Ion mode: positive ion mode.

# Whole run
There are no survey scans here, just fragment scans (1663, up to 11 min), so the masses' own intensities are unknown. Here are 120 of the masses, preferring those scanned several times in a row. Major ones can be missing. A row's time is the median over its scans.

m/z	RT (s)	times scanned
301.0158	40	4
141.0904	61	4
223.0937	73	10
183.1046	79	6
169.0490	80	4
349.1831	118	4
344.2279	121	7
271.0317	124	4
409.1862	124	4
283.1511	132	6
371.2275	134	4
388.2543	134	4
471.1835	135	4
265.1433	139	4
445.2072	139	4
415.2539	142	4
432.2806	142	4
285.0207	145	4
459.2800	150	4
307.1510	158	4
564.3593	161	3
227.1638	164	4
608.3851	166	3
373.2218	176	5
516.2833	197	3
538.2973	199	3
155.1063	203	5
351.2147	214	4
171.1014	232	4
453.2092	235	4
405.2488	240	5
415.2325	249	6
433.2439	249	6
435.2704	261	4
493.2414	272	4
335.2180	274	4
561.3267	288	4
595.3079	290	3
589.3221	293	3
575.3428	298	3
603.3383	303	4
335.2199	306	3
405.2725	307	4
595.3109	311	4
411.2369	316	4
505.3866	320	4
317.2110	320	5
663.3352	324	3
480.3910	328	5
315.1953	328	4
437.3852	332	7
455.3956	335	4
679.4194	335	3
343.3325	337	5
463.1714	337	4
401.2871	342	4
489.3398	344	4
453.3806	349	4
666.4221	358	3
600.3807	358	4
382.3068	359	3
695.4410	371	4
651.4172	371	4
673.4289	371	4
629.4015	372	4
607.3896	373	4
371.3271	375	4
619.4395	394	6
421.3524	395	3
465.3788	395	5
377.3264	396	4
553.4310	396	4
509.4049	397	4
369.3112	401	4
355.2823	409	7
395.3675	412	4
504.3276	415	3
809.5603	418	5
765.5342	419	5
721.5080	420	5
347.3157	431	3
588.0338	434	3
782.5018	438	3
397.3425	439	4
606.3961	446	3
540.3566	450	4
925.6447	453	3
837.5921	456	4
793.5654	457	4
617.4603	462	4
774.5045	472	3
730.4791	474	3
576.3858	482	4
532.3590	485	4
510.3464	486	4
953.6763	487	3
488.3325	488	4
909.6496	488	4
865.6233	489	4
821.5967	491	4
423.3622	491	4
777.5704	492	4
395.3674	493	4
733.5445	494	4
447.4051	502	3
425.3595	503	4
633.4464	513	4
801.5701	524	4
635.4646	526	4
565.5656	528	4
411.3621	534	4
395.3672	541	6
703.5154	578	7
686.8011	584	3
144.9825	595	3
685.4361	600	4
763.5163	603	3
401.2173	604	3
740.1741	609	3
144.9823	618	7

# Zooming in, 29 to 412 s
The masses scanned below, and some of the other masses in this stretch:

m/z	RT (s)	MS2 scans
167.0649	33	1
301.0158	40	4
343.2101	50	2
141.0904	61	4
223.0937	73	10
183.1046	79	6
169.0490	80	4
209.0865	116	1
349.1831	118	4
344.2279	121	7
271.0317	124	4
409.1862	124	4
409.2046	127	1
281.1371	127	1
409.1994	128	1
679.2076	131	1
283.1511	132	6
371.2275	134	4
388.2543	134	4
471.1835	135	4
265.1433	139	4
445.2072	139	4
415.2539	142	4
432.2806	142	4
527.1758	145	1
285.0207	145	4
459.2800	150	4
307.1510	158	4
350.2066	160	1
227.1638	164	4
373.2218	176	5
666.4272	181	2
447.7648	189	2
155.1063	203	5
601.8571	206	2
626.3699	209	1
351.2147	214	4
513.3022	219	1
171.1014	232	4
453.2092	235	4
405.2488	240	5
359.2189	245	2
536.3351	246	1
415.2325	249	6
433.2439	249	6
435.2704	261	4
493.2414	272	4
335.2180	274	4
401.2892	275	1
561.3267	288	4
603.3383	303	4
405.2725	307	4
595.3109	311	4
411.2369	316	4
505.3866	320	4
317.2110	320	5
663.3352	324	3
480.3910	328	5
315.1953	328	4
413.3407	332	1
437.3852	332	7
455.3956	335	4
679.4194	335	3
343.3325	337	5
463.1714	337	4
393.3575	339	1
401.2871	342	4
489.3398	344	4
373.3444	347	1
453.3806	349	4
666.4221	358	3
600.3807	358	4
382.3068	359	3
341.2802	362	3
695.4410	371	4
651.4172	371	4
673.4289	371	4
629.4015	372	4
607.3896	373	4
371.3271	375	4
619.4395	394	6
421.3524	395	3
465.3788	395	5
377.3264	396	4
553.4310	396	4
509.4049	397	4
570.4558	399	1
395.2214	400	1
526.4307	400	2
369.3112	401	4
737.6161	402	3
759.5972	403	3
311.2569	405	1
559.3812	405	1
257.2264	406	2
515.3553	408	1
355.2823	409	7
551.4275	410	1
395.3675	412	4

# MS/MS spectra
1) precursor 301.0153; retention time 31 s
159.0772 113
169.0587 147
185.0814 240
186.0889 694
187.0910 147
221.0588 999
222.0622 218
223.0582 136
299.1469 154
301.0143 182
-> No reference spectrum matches. Formula candidates: C10H10ClN4O3S+ 0.11. Precursor loses SO3 to 221.0588.

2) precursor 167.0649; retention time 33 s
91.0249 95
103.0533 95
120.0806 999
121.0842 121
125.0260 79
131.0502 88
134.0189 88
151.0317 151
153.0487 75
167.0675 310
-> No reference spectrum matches. No confident formula. Small ions: 120.0806 C8H10N+.

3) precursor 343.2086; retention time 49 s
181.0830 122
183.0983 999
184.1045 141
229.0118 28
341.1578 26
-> The ion is C16H32NaO6+. A better scan would help confirm this. Estimated probability 0.91.
Peak assignments: m/z 181.0830 C8H14NaO3+ (C8H18O3 lost) | m/z 183.0983 C8H16NaO3+ (C8H16O3 lost)

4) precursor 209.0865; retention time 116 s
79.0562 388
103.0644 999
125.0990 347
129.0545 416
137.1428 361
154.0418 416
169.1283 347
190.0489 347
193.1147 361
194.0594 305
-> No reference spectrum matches. No confident formula.

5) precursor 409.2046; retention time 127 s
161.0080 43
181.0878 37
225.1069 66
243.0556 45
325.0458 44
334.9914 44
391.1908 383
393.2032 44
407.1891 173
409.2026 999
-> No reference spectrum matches. No confident formula.

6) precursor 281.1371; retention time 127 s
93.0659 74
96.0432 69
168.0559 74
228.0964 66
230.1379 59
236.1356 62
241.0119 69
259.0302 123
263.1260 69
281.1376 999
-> Ion formula probably C15H21O5+. A better scan would help confirm this.

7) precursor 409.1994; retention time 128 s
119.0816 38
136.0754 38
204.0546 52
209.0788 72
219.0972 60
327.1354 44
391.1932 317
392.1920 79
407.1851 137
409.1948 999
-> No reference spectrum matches. No confident formula. Small ions: 136.0754 C8H10NO+, 119.0816 C4H11N2O2+.

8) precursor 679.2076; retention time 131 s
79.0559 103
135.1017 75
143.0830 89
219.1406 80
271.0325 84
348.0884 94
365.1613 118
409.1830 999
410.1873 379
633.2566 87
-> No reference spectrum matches. No confident formula. Small ions: 135.1017 C6H15O3+.

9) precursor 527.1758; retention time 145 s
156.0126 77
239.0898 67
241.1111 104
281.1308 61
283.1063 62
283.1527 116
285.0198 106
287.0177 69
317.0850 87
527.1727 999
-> Ion formula probably C22H32NaO13+. A better scan would help confirm this.

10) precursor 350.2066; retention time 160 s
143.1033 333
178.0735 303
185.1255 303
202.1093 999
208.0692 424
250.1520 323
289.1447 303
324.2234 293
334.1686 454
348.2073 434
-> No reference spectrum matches. No confident formula.

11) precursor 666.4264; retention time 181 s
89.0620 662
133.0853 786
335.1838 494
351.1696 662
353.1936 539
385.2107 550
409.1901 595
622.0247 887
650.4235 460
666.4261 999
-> Ion formula probably C29H64NO15+. A better scan would help confirm this.

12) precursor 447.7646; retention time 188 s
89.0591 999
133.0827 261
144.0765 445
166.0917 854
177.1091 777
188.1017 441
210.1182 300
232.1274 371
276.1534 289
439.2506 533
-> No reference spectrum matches. No confident formula. Small ions: 144.0765 C5H10N3O2+, 89.0591 C4H9O2+.

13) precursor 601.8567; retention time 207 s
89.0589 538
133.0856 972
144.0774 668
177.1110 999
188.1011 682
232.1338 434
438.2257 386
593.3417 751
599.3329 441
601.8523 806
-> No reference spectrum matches. No confident formula. Small ions: 133.0856 C6H13O3+, 89.0589 C4H9O2+.

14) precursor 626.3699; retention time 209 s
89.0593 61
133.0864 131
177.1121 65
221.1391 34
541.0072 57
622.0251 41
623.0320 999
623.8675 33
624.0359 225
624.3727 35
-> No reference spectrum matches. No confident formula. Small ions: 133.0864 C6H13O3+, 89.0593 C4H9O2+.

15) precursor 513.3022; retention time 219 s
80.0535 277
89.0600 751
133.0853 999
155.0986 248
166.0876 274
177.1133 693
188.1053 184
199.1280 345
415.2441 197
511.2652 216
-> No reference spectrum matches. No confident formula. Small ions: 89.0600 C4H9O2+.

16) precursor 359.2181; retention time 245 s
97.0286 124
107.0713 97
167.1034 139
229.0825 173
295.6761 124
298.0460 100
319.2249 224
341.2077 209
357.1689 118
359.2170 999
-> Ion formula probably C20H32NaO4+. A better scan would help confirm this.

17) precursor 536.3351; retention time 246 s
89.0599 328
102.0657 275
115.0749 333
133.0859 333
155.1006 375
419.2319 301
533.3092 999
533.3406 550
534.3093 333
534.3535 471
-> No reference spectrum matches. No confident formula. Small ions: 133.0859 C6H13O3+, 102.0657 C3H8N3O+, 89.0599 C4H9O2+.

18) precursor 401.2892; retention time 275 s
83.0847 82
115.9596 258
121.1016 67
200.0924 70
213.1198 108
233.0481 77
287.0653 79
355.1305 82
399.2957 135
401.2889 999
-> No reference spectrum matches. No confident formula. Small ions: 121.1016 C9H13+, 83.0847 C6H11+.

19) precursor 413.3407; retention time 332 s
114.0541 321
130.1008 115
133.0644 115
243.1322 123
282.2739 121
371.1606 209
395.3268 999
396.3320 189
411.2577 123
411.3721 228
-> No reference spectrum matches. No confident formula. Small ions: 114.0541 C5H8NO2+.

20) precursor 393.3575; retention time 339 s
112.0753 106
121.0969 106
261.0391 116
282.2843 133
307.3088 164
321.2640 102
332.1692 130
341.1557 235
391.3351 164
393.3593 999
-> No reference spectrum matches. No confident formula. Small ions: 121.0969 C4H13N2O2+, 112.0753 C6H10NO+.

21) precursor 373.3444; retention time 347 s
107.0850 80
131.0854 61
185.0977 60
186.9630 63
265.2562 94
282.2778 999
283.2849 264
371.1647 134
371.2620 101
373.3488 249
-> Ion formula probably C21H45N2O3+. A better scan would help confirm this. Estimated probability 0.73.
Peak assignments: m/z 107.0850 C8H11+ | m/z 131.0854 C10H11+ | m/z 282.2778 C18H36NO+ (C3H9NO2 lost)

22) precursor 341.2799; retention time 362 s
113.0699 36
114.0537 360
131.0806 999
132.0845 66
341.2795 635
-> Ion C19H37N2O3+, likely [M+H]+ of C19H36N2O3; structure open. A better scan would help confirm this. Estimated probability 0.75.
Peak assignments: m/z 131.0806 C5H11N2O2+ | m/z 341.2795 precursor

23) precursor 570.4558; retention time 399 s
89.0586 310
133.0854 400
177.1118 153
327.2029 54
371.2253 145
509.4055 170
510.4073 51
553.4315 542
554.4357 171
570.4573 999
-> The ion is C29H64NO9+. A better scan would help confirm this. Estimated probability 0.96.
Peak assignments: m/z 89.0586 C4H9O2+ | m/z 133.0854 C6H13O3+ | m/z 177.1118 C8H17O4+ | m/z 371.2253 C16H35O9+ (C13H29N lost) | m/z 509.4055 C27H57O8+ (C2H7NO lost) | m/z 553.4315 C29H61O9+ (NH3 lost) | m/z 570.4573 precursor
Ranked candidates for C29H60O9 [M+NH4]+: CCCCCCCCCCCCCOCCOCCOCCOCCOCCOCCOCCOCCO, p=0.19 | none of these, p=0.81

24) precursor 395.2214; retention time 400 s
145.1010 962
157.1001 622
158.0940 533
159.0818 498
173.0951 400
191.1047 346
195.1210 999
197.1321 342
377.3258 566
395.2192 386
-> Ion formula probably C25H31O4+.

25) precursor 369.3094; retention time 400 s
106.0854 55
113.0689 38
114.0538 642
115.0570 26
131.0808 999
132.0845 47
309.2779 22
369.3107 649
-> Ion formula probably C21H41N2O3+. A better scan would help confirm this. Estimated probability 0.82.
Peak assignments: m/z 106.0854 C4H12NO2+ | m/z 114.0538 C5H8NO2+ | m/z 131.0808 C5H11N2O2+ | m/z 369.3107 precursor
Ranked candidates for C21H40N2O3 [M+H]+: N-[3-(oxaldehydoylamino)propyl]hexadecanamide, CCCCCCCCCCCCCCCC(=O)NCCCNC(=O)C=O, p=0.13 | none of these, p=0.87

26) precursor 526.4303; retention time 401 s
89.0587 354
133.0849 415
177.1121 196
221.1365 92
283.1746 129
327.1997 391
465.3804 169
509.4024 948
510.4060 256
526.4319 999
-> Ion formula probably C27H60NO8+. This ion alone may not settle the call. Estimated probability 0.82.
Peak assignments: m/z 283.1746 C12H27O7+ | m/z 327.1997 C14H31O8+ (C13H29N lost) | m/z 509.4024 C27H57O8+ (NH3 lost) | m/z 526.4319 precursor

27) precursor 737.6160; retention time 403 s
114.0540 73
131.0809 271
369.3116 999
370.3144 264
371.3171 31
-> Ion formula probably C42H81N4O6+. Estimated probability 0.87.
Peak assignments: m/z 114.0540 C5H8NO2+ | m/z 131.0809 C5H11N2O2+ | m/z 369.3116 C21H41N2O3+

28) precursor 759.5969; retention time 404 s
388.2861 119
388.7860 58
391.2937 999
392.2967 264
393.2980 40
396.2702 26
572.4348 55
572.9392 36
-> Ion formula probably C42H80N4NaO6+. This ion alone may not settle the call. Estimated probability 0.84.
Peak assignments: m/z 388.2861 C27H36N2+•

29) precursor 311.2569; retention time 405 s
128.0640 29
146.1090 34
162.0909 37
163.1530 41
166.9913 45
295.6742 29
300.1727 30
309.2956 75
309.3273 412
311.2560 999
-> Ion formula probably C17H36NaO3+. This ion alone may not settle the call.

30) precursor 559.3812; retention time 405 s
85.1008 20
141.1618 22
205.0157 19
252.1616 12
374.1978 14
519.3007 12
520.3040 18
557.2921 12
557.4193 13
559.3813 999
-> Ion formula probably C28H56NaO9+. A better scan would help confirm this.

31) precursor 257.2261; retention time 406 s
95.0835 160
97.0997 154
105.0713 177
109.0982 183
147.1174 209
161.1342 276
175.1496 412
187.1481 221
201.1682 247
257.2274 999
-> Ion formula probably C19H29+. A better scan would help confirm this.

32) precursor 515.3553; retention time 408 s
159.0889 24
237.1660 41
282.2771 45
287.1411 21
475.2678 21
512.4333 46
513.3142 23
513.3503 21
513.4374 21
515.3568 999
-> Ion formula probably C26H52NaO8+. A better scan would help confirm this.

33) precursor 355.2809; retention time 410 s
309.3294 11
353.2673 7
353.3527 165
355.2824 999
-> Ion formula probably C19H40NaO4+. This ion alone may not settle the call.

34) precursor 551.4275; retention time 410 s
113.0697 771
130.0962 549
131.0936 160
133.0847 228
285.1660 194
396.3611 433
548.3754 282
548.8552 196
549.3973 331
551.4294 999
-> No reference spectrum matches. No confident formula.

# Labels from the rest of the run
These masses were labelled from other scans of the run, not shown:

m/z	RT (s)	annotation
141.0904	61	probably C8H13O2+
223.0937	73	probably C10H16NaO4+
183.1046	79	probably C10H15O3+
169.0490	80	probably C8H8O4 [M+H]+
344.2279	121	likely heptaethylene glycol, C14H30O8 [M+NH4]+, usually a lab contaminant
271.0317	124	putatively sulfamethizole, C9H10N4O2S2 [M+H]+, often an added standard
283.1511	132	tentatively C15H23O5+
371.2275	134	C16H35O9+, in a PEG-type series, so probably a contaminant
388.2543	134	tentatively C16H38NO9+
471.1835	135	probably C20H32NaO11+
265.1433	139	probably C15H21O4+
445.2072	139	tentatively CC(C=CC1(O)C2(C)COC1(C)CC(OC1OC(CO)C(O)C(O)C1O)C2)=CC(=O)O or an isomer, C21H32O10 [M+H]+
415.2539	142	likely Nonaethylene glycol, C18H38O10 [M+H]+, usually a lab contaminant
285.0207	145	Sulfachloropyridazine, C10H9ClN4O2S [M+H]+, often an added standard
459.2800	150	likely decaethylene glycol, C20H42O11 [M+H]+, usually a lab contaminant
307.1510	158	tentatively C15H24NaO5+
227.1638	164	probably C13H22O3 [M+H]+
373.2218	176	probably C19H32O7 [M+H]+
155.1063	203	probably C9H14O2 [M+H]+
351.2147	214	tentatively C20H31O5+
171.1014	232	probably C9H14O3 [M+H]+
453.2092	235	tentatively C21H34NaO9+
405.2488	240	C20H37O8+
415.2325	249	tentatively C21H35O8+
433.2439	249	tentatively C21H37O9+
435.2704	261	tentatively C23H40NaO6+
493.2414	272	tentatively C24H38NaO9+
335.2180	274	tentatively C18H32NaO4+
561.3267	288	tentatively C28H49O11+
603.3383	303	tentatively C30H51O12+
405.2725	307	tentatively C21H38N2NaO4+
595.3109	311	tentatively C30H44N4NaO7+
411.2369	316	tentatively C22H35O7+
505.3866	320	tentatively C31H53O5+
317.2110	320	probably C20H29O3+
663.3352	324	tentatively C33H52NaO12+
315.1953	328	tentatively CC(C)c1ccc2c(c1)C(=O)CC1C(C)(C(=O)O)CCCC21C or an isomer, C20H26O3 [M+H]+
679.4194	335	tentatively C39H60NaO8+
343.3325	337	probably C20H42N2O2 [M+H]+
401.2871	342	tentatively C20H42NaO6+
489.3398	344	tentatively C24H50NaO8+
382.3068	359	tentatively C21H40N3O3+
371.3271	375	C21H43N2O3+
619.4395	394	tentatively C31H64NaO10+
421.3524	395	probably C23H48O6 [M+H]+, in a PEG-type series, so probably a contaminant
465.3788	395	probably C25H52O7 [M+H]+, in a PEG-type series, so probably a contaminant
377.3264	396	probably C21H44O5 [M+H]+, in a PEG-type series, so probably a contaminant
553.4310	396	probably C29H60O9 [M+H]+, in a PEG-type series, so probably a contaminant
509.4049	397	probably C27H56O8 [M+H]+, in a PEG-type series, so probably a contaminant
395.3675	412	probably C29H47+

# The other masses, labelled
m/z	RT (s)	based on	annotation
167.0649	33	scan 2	unknown
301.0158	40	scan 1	unknown
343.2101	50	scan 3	probably C16H32NaO6+
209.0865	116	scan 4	unknown
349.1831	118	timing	probably [M+Na]+ of the molecule that gives 344.2279 (likely heptaethylene glycol), usually a lab contaminant
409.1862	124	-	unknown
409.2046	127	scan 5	unknown
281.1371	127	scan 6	tentatively C15H21O5+
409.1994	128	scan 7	unknown
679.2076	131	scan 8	unknown
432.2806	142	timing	probably [M+NH4]+ of the molecule that gives 415.2539 (likely Nonaethylene glycol), usually a lab contaminant
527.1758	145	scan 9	tentatively C22H32NaO13+
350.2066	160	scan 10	unknown
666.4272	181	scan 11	tentatively C29H64NO15+
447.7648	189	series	probably an ethoxylated polymer, one of a series 44.026 Da apart in neutral mass
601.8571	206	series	probably an ethoxylated polymer, one of a series 44.026 Da apart in neutral mass
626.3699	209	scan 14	unknown
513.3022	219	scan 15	unknown
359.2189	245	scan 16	tentatively C20H32NaO4+
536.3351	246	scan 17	unknown
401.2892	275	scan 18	unknown
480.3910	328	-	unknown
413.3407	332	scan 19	unknown
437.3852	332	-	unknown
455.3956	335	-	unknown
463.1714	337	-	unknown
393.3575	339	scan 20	unknown
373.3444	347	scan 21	tentatively C21H45N2O3+
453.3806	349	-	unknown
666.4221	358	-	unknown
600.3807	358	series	probably an ethoxylated polymer, one of a series 44.026 Da apart in neutral mass
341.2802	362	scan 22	probably C19H36N2O3 [M+H]+
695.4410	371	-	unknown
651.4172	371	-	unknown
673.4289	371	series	probably an ethoxylated polymer, one of a series 44.026 Da apart in neutral mass
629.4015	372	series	probably an ethoxylated polymer, one of a series 44.026 Da apart in neutral mass
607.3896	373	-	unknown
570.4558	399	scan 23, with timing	probably [M+NH4]+ of the molecule that gives 553.4310 (C29H60O9), in a PEG-type series, so probably a contaminant
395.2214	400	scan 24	tentatively C25H31O4+
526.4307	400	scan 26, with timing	probably [M+NH4]+ of the molecule that gives 509.4049 (C27H56O8), in a PEG-type series, so probably a contaminant
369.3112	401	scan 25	tentatively C21H41N2O3+
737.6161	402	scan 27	tentatively C42H81N4O6+
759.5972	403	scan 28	tentatively C42H80N4NaO6+
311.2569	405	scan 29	tentatively C17H36NaO3+
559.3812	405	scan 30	tentatively C28H56NaO9+
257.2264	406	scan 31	tentatively C19H29+
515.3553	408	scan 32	tentatively C26H52NaO8+
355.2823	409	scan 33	tentatively C19H40NaO4+
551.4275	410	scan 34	unknown

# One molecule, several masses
- At 121 s, 2 masses probably come from one molecule, likely heptaethylene glycol (C14H30O8), usually a lab contaminant: 344.2279 [M+NH4]+ and 349.1831 [M+Na]+.
- At 142 s, 2 masses probably come from one molecule, likely Nonaethylene glycol (C18H38O10), usually a lab contaminant: 415.2539 [M+H]+ and 432.2806 [M+NH4]+.
- At 396 s, 2 masses probably come from one molecule, C29H60O9, in a PEG-type series, so probably a contaminant: 553.4310 [M+H]+ and 570.4558 [M+NH4]+.
- At 397 s, 2 masses probably come from one molecule, C27H56O8, in a PEG-type series, so probably a contaminant: 509.4049 [M+H]+ and 526.4307 [M+NH4]+.